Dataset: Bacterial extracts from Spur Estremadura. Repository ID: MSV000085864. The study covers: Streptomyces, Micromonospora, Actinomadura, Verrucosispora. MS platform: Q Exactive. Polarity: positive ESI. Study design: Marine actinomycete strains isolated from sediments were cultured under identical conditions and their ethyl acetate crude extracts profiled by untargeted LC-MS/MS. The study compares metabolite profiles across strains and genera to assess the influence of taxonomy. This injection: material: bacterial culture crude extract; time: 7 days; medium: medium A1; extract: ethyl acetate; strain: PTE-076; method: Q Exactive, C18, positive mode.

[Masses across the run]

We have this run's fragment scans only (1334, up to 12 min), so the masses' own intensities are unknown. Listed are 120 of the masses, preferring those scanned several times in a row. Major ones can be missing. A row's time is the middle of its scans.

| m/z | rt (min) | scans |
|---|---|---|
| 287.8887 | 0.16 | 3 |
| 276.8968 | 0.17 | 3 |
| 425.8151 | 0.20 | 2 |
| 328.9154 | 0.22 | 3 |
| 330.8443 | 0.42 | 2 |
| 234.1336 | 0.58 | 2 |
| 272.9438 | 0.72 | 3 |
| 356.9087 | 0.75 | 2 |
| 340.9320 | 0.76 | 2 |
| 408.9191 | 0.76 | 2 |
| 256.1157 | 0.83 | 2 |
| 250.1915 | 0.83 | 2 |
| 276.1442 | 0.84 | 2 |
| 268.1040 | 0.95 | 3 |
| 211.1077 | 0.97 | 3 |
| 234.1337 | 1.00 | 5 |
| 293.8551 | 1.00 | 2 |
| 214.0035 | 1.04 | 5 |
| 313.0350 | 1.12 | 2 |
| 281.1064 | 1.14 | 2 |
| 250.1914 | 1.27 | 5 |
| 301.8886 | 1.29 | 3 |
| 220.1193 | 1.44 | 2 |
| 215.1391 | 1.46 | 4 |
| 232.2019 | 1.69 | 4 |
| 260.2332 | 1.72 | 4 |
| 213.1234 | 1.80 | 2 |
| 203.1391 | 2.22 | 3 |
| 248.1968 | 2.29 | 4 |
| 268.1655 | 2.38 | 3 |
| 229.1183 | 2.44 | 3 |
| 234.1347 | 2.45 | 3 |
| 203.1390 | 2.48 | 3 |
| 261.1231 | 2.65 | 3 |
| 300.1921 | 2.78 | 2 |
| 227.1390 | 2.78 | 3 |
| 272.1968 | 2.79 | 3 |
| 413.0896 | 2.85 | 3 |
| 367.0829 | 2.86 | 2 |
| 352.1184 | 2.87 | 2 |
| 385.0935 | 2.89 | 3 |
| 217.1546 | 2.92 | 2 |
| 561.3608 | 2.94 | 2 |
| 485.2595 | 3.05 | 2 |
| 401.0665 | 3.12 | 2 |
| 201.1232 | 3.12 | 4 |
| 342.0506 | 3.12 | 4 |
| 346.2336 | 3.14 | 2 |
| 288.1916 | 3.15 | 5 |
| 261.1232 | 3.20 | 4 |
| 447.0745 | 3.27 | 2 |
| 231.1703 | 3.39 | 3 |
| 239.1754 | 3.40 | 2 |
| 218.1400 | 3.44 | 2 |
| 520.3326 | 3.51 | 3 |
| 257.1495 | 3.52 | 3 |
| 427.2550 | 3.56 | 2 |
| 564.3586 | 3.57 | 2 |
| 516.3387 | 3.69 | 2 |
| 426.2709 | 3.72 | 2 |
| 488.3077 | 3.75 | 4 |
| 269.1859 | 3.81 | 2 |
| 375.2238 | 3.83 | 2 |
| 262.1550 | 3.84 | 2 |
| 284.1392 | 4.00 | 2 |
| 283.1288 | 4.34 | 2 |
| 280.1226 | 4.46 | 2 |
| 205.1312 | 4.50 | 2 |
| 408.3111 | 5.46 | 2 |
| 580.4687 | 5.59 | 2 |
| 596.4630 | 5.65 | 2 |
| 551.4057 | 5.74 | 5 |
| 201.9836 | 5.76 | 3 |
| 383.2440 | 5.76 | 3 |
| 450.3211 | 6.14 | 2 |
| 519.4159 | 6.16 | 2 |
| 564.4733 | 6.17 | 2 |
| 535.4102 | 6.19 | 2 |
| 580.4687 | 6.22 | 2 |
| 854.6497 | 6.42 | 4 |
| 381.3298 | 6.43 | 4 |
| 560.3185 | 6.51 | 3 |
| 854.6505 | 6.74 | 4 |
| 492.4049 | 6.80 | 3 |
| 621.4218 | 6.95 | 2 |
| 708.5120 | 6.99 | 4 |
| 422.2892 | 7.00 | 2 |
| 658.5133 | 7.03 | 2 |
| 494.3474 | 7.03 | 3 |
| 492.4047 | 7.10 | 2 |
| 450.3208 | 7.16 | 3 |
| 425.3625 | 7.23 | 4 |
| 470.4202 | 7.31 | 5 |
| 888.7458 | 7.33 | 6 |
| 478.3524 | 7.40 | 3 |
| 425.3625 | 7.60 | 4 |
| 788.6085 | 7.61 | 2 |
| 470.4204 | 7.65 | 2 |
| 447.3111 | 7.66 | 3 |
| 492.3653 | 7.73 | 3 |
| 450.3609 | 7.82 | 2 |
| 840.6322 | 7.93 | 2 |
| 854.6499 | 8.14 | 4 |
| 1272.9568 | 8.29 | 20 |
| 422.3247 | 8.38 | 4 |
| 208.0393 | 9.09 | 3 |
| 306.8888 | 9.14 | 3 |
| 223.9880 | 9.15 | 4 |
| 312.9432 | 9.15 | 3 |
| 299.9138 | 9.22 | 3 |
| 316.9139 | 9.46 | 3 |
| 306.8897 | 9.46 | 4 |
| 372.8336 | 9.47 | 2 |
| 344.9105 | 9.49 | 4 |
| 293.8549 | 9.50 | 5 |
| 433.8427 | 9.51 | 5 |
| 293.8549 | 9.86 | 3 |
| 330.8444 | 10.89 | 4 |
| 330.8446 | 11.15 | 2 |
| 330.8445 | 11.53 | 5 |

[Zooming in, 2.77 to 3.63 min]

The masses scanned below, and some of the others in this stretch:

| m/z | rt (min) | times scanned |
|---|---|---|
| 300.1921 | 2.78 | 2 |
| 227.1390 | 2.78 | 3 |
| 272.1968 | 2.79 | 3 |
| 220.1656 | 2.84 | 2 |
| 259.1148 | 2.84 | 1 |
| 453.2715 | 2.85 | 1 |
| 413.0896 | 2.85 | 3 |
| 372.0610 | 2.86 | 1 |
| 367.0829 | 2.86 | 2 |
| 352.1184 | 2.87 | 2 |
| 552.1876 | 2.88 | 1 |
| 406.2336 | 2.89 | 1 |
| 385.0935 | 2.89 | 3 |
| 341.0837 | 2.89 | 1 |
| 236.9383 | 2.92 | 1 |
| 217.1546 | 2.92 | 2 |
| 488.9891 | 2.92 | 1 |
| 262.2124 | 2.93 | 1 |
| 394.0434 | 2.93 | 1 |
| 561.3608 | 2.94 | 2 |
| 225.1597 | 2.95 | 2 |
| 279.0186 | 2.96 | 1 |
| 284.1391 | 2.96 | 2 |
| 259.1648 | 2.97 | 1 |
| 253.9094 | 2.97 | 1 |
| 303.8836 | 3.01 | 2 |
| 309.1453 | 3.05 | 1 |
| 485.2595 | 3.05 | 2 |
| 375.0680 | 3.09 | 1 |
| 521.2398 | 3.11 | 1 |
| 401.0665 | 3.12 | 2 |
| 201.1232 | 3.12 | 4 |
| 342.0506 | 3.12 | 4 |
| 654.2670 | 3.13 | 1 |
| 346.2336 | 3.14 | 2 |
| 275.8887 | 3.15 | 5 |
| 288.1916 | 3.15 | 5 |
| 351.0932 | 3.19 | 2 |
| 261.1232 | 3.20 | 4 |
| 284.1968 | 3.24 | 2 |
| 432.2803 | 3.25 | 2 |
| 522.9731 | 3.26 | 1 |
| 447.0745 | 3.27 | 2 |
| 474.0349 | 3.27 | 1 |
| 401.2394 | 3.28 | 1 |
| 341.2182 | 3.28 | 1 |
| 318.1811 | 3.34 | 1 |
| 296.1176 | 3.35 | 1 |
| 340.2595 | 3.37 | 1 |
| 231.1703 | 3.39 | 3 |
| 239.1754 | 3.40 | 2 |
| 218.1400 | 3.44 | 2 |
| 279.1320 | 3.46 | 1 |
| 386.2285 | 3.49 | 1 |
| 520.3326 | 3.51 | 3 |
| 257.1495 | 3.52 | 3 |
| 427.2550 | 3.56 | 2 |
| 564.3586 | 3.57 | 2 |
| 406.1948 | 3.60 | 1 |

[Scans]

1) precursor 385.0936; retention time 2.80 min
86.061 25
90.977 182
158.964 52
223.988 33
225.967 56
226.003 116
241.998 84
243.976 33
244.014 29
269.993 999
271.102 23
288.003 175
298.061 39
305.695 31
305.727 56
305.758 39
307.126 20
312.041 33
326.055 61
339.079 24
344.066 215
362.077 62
Reads as iron adduct ion (FeC16H25O7+). (p = 0.58)

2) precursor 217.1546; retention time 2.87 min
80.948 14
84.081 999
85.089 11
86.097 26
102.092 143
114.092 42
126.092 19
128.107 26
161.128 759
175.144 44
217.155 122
Likely formula C10H20N2O3 ([M+H]+, ion C10H21N2O3+). (p = 0.93). Class: Carboxylic acids and derivatives.
Candidates for C10H20N2O3 [M+H]+, with the chance of each:
  15% CCC(=O)N(O)CCCCCNC(C)=O (in silico)
  85% something else
Peak assignments:
  84.081: C5H10N+
  102.092: C5H12NO+
  114.092: C6H12NO+
  161.128: C7H17N2O2+
  175.144: C8H19N2O2+
  217.155: C10H21N2O3+ precursor

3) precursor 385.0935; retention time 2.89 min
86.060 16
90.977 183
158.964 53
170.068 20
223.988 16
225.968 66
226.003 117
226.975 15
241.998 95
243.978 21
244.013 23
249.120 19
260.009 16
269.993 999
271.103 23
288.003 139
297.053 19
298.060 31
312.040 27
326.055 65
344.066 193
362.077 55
Reads as iron adduct ion (FeC16H25O7+). (p = 0.58)

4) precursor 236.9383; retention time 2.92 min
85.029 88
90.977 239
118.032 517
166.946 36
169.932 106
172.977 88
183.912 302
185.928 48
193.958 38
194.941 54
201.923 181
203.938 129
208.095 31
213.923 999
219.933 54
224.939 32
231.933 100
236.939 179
Reads as inorganic or metal-containing ion. (p = 0.80)

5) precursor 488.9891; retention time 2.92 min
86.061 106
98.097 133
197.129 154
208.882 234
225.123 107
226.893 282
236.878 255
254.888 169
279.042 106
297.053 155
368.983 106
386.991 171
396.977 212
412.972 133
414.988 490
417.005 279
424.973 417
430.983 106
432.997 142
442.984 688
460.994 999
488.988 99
Precursor loses CO to 460.994, CH2O2 to 442.984, CH2O2 + H2O to 424.973. Fragments with one fitting formula: 98.097 C6H12N+, 86.061 C4H8NO+.

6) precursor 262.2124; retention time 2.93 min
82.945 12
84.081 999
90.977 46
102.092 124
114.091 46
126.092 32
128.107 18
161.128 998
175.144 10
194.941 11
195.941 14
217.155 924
The ion is C12H28N3O3+. (p = 0.99).
Peak assignments:
  84.081: C5H10N+
  102.092: C5H12NO+
  114.091: C6H12NO+
  161.128: C7H17N2O2+
  217.155: C10H21N2O3+

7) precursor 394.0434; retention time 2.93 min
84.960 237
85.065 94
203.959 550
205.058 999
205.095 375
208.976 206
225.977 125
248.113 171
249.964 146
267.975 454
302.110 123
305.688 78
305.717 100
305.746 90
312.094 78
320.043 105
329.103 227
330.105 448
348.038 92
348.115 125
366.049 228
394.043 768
Precursor loses CO to 366.049, C2H2O3 to 320.043. Fragments with one fitting formula: 85.065 C5H9O+. Ranked ion formulas (unconfirmed): C13H16NO11S+, score 0.32.

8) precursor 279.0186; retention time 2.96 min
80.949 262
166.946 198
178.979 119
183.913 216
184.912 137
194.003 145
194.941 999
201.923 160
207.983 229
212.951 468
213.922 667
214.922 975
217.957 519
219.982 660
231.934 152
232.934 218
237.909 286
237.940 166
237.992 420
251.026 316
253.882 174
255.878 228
Reads as inorganic or metal-containing ion. (p = 0.80)

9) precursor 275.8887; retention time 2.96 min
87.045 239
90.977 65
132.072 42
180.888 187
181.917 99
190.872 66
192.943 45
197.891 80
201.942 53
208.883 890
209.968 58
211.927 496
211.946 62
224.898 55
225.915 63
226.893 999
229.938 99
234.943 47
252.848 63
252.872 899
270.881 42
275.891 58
Reads as inorganic or metal-containing ion. (p = 0.80)

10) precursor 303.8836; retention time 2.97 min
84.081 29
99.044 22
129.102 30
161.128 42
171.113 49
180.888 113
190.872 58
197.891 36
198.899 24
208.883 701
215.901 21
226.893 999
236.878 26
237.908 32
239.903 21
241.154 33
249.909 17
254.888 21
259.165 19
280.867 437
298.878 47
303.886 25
Reads as inorganic or metal-containing ion. (p = 0.80)

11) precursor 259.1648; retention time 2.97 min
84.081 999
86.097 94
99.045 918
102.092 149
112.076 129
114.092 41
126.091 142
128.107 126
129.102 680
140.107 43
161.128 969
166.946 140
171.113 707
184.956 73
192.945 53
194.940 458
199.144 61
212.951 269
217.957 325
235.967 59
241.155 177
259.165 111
Likely formula C12H22N2O4 ([M+H]+, ion C12H23N2O4+). (p = 0.92).
Candidates for C12H22N2O4 [M+H]+, with the chance of each:
  45% N-[5-[acetyl(hydroxy)amino]pentyl]-4-oxopentanamide, CC(=O)CCC(=O)NCCCCCN(O)C(C)=O
  3% CC(=O)CCC(=O)N(O)CCCCCNC(C)=O (in silico)
  52% something else
Peak assignments:
  84.081: C5H10N+
  86.097: C5H12N+
  99.045: C5H7O2+
  102.092: C5H12NO+
  112.076: C6H10NO+
  114.092: C6H12NO+
  126.091: C7H12NO+
  128.107: C7H14NO+
  129.102: C6H13N2O+
  140.107: C8H14NO+
  161.128: C7H17N2O2+
  171.113: C8H15N2O2+
  199.144: C10H19N2O2+
  241.155: C12H21N2O3+
  259.165: C12H23N2O4+ precursor

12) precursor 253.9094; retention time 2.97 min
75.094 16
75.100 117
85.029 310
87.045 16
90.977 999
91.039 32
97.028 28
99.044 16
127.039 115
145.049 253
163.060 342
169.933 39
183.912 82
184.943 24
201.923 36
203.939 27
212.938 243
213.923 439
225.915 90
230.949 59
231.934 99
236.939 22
Reads as inorganic or metal-containing ion. (p = 0.80)

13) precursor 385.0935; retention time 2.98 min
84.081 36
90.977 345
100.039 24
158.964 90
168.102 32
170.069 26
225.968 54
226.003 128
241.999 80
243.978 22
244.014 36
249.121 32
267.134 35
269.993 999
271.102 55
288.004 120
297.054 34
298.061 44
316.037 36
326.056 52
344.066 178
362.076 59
Reads as iron adduct ion (FeC16H25O7+). (p = 0.58)

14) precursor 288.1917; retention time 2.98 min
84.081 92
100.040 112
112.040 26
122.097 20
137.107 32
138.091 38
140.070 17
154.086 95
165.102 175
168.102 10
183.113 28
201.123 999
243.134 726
Precursor loses C2H7N to 243.134. Ranked ion formulas (unconfirmed): C13H26N3O4+, score 0.78. Top candidate: [M+H]+ of C13H25N3O4. Assuming C13H26N3O4+: fragment formulas: 243.134 C11H19N2O4+, 201.123 C9H17N2O3+, 154.086 C8H12NO2+, 100.040 C4H6NO2+, 84.081 C5H10N+.

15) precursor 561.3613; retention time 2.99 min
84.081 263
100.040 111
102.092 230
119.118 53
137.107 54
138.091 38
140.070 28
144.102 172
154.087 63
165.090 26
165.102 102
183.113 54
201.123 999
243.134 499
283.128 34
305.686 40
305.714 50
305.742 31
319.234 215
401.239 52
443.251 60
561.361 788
C25H48N6O8, seen as [M+H]+. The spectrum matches deferoxamine, CC(=O)N(O)CCCCCNC(=O)CCC(=O)N(O)CCCCCNC(=O)CCC(=O)N(O)CCCCCN (MSI level 2). No standard was run, so an isomer is possible. (Organic acids and derivatives > Carboxylic acids and derivatives).
Peak assignments:
  84.081: C5H10N+
  100.040: C4H6NO2+
  102.092: C5H12NO+
  119.118: C5H15N2O+ from *N(O)CCCCCN
  138.091: C8H12NO+
  144.102: C7H14NO2+ from *CCCCCN(O)C(C)=O
  154.087: C8H12NO2+
  165.102: C9H13N2O+
  183.113: C9H15N2O2+
  201.123: C9H17N2O3+
  243.134: C11H19N2O4+ from *C(=O)CCC(=O)NCCCCCN(O)C(C)=O
  283.128: C13H19N2O5+
  319.234: C14H31N4O4+ from *N(O)CCCCCNC(=O)CCC(=O)N(O)CCCCCN
  401.239: C18H33N4O6+
  443.251: C20H35N4O7+
  561.361: C25H49N6O8+ precursor

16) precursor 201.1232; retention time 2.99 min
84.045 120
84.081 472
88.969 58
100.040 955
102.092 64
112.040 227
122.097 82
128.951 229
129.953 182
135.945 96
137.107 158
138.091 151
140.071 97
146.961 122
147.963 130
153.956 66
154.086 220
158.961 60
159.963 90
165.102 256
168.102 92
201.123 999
[M+H]+ of C9H16N2O3; best candidate, uncertain: 1-[5-(hydroxyamino)pentyl]pyrrolidine-2,5-dione, O=C1CCC(=O)N1CCCCCNO. (p = 0.51).
Candidates for C9H16N2O3 [M+H]+, with the chance of each:
  51% 1-[5-(hydroxyamino)pentyl]pyrrolidine-2,5-dione, O=C1CCC(=O)N1CCCCCNO
  49% something else
Peak assignments:
  84.045: C4H6NO+
  84.081: C5H10N+
  100.040: C4H6NO2+
  102.092: C5H12NO+
  112.040: C5H6NO2+
  122.097: C8H12N+
  137.107: C8H13N2+
  138.091: C8H12NO+
  140.071: C7H10NO2+
  154.086: C8H12NO2+
  165.102: C9H13N2O+
  201.123: C9H17N2O3+ precursor

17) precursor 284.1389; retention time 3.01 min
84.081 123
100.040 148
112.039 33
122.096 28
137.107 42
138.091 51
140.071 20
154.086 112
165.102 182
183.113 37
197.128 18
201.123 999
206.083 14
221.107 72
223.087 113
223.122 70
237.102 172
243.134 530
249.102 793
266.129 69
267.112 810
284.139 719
Likely formula C16H17N3O2 ([M+H]+, ion C16H18N3O2+). This scan alone may not settle the call. (p = 0.84).
Peak assignments:
  84.081: C5H10N+
  100.040: C4H6NO2+
  137.107: C8H13N2+
  138.091: C8H12NO+
  154.086: C8H12NO2+
  165.102: C9H13N2O+
  221.107: C15H13N2+
  223.087: C14H11N2O+
  237.102: C15H13N2O+
  249.102: C16H13N2O+
  266.129: C16H16N3O+
  267.112: C16H15N2O2+
  284.139: C16H18N3O2+ precursor

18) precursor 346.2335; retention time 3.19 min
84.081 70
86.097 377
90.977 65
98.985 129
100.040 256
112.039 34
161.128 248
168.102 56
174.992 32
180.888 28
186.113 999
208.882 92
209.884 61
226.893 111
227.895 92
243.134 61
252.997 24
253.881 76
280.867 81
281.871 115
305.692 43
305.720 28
Likely formula C16H31N3O5 ([M+H]+, ion C16H32N3O5+). (p = 0.95).
Peak assignments:
  84.081: C5H10N+
  86.097: C5H12N+
  100.040: C4H6NO2+
  161.128: C7H17N2O2+
  168.102: C9H14NO2+
  186.113: C9H16NO3+
  243.134: C11H19N2O4+

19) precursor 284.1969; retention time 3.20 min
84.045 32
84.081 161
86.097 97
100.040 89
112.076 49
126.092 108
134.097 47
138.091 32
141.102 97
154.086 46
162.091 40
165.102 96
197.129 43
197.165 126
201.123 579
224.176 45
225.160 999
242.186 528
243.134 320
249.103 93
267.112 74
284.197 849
The ion is C14H26N3O3+. (p = 0.99).
Candidates for C14H25N3O3 [M+H]+, with the chance of each:
  13% CC(=O)NCCCCC1NC(=O)C(CC(C)C)NC1=O (in silico)
  87% something else
Peak assignments:
  84.081: C5H10N+
  86.097: C5H12N+
  100.040: C4H6NO2+
  112.076: C6H10NO+
  126.092: C7H12NO+
  134.097: C9H12N+
  141.102: C7H13N2O+
  154.086: C8H12NO2+
  165.102: C9H13N2O+
  197.129: C10H17N2O2+
  197.165: C11H21N2O+
  201.123: C9H17N2O3+
  224.176: C12H22N3O+
  225.160: C12H21N2O2+
  242.186: C12H24N3O2+
  284.197: C14H26N3O3+ precursor

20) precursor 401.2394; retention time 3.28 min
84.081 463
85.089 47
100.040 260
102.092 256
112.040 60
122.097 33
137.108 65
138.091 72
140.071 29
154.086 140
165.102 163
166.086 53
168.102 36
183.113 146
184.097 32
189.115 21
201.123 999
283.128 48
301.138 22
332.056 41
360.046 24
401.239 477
[M+H]+ of C18H32N4O6. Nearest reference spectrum Bisucaberin, O=C1CCC(=O)N(O)CCCCCNC(=O)CCC(=O)N(O)CCCCCN1; the fit is partial, so an isomer is as likely. Belongs to Macrolactams.
Peak assignments:
  84.081: C5H10N+
  100.040: C4H6NO2+
  102.092: C5H12NO+
  112.040: C5H6NO2+
  122.097: C8H12N+
  137.108: C8H13N2+
  138.091: C8H12NO+
  140.071: C7H10NO2+
  154.086: C8H12NO2+
  165.102: C9H13N2O+
  166.086: C9H12NO2+
  168.102: C9H14NO2+
  183.113: C9H15N2O2+
  184.097: C9H14NO3+
  201.123: C9H17N2O3+
  283.128: C13H19N2O5+
  401.239: C18H33N4O6+ precursor

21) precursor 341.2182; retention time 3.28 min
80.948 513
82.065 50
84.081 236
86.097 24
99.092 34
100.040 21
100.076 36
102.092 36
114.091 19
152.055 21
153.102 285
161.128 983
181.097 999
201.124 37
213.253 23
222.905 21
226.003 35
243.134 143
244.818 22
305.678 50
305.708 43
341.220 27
Likely formula C16H28N4O4 ([M+H]+, ion C16H29N4O4+). (p = 0.78).
Peak assignments:
  82.065: C5H8N+
  84.081: C5H10N+
  153.102: C8H13N2O+
  161.128: C7H17N2O2+
  181.097: C9H13N2O2+
  243.134: C11H19N2O4+
  341.220: C16H29N4O4+ precursor

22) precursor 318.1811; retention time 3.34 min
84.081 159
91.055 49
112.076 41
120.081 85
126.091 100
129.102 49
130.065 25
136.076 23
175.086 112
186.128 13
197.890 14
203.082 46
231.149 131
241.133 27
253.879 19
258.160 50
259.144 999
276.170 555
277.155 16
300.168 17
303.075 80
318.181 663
Likely formula C17H23N3O3 ([M+H]+, ion C17H24N3O3+). (p = 0.95). Class: Carboxylic acids and derivatives.
Candidates for C17H23N3O3 [M+H]+, with the chance of each:
  17% CC(=O)NCCCCC1NC(=O)C(Cc2ccccc2)NC1=O (in silico)
  83% something else
Peak assignments:
  84.081: C5H10N+
  91.055: C7H7+
  112.076: C6H10NO+
  120.081: C8H10N+
  126.091: C7H12NO+
  129.102: C6H13N2O+
  175.086: C10H11N2O+
  203.082: C11H11N2O2+
  231.149: C14H19N2O+
  258.160: C15H20N3O+
  259.144: C15H19N2O2+
  276.170: C15H22N3O2+
  318.181: C17H24N3O3+ precursor

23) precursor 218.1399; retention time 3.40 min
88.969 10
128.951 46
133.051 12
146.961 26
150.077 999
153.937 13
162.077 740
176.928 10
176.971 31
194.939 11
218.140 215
The ion is C11H16N5+. (p = 1.00).
Peak assignments:
  150.077: C6H8N5+
  162.077: C7H8N5+
  218.140: C11H16N5+ precursor

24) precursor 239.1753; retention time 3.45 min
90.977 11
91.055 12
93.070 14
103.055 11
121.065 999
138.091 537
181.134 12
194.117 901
Likely formula C13H19NO2 ([M+NH4]+, ion C13H23N2O2+). (p = 0.87). Class: Phenols.
Candidates for C13H19NO2 [M+NH4]+, with the chance of each:
  13% CCC(C)C(=O)NCCc1ccc(O)cc1
  8% C5:0 Tyramine, CCCCC(=O)NCCc1ccc(O)cc1
  6% N-[2-(4-hydroxyphenyl)ethyl]-3-methylbutanamide, CC(C)CC(=O)NCCc1ccc(O)cc1
  73% something else
Peak assignments:
  121.065: C8H9O+
  138.091: C8H12NO+
  194.117: C11H16NO2+

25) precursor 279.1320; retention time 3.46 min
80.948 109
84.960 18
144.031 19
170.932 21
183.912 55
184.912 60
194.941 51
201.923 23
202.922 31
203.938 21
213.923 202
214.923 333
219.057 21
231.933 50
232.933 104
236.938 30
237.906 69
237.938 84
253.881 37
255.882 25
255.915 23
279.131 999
The ion is C12H20N2NaO4+. Another ion of the same compound would help confirm this.

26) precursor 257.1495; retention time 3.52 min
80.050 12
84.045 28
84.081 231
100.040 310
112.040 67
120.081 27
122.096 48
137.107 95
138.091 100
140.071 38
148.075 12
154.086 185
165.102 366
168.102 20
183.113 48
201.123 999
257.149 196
Likely formula C12H20N2O4 ([M+H]+, ion C12H21N2O4+). (p = 0.96).
Candidates for C12H20N2O4 [M+H]+, with the chance of each:
  14% CCC(=O)N(O)CCCCCN1C(=O)CCC1=O (in silico)
  86% something else
Peak assignments:
  84.081: C5H10N+
  100.040: C4H6NO2+
  112.040: C5H6NO2+
  122.096: C8H12N+
  137.107: C8H13N2+
  138.091: C8H12NO+
  154.086: C8H12NO2+
  165.102: C9H13N2O+
  183.113: C9H15N2O2+
  201.123: C9H17N2O3+
  257.149: C12H21N2O4+ precursor

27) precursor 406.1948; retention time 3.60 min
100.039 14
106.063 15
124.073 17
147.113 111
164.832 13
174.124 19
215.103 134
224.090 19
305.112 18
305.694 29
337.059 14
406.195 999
Tentative composition C18H29N3NaO6+. Another ion of the same compound would help confirm this. (p = 0.68).
Peak assignments:
  100.039: C4H6NO2+
  106.063: C5H9NNa+
  124.073: C5H11NNaO+
  147.113: C6H15N2O2+
  174.124: C7H16N3O2+
  215.103: C9H15N2O4+
  224.090: C9H15NNaO4+
  305.112: C13H18N2NaO5+
  406.195: C18H29N3NaO6+ precursor

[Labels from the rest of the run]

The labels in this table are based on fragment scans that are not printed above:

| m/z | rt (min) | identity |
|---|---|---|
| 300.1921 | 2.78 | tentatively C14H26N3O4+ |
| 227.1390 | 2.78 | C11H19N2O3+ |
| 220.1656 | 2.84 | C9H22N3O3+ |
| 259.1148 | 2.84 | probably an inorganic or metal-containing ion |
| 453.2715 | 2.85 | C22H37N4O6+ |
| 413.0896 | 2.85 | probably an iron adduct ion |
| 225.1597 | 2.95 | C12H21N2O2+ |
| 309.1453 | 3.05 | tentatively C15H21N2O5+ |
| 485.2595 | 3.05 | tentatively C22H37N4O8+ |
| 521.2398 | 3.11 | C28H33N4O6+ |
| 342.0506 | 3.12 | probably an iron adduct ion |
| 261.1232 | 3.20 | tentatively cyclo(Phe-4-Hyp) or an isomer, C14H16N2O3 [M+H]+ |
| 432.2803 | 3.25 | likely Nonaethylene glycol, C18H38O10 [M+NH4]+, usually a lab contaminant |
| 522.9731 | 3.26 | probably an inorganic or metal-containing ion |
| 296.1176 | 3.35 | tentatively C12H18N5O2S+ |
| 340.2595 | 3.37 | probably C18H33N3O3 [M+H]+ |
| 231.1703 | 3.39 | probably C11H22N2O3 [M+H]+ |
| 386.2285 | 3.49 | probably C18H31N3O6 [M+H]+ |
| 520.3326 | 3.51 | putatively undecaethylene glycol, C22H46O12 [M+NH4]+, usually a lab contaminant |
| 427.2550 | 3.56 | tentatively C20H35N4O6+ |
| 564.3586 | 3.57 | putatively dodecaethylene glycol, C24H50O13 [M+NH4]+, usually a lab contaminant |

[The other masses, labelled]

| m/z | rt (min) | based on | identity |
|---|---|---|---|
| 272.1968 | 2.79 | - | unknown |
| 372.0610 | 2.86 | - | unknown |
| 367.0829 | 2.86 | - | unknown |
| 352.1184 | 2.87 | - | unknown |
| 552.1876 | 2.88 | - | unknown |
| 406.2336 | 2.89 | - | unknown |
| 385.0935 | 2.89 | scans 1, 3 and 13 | probably an iron adduct ion |
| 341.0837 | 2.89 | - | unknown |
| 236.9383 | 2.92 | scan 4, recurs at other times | probably an inorganic or metal-containing ion (perhaps background, or a peak's tail) |
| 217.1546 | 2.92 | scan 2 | probably C10H20N2O3 [M+H]+ |
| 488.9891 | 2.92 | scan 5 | unknown |
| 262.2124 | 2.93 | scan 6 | C12H28N3O3+ |
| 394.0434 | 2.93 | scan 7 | unknown |
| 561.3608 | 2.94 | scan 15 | putatively deferoxamine, C25H48N6O8 [M+H]+ |
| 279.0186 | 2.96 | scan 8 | probably an inorganic or metal-containing ion |
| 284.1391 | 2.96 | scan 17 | probably C16H17N3O2 [M+H]+ |
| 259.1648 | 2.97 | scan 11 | probably C12H22N2O4 [M+H]+ |
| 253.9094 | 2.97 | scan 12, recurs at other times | probably an inorganic or metal-containing ion (perhaps background, or a peak's tail) |
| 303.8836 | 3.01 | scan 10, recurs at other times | probably an inorganic or metal-containing ion (perhaps background, or a peak's tail) |
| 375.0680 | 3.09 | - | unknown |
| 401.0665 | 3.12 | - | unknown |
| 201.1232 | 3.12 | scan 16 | tentatively 1-[5-(hydroxyamino)pentyl]pyrrolidine-2,5-dione, C9H16N2O3 [M+H]+ |
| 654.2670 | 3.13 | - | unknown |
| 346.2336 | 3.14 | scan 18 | probably C16H31N3O5 [M+H]+ |
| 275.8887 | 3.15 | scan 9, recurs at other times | probably an inorganic or metal-containing ion (perhaps background, or a peak's tail) |
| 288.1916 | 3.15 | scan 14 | unknown |
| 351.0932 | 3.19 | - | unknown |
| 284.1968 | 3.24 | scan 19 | C14H26N3O3+ |
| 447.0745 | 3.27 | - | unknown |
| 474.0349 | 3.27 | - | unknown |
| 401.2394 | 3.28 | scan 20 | tentatively Bisucaberin or an isomer, C18H32N4O6 [M+H]+ |
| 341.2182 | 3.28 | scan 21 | probably C16H28N4O4 [M+H]+ |
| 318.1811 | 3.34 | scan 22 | probably C17H23N3O3 [M+H]+ |
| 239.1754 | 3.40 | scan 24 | probably C13H19NO2 [M+NH4]+ |
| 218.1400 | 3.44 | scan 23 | C11H16N5+ |
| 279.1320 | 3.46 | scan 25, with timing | probably [M+Na]+ of the molecule that gives 257.1495 (C12H20N2O4) |
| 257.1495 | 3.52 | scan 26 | probably C12H20N2O4 [M+H]+ |
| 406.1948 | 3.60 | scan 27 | tentatively C18H29N3NaO6+ |

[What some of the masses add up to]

- At 3.52 min, 2 masses probably come from one molecule, C12H20N2O4: 257.1495 [M+H]+ and 279.1320 [M+Na]+.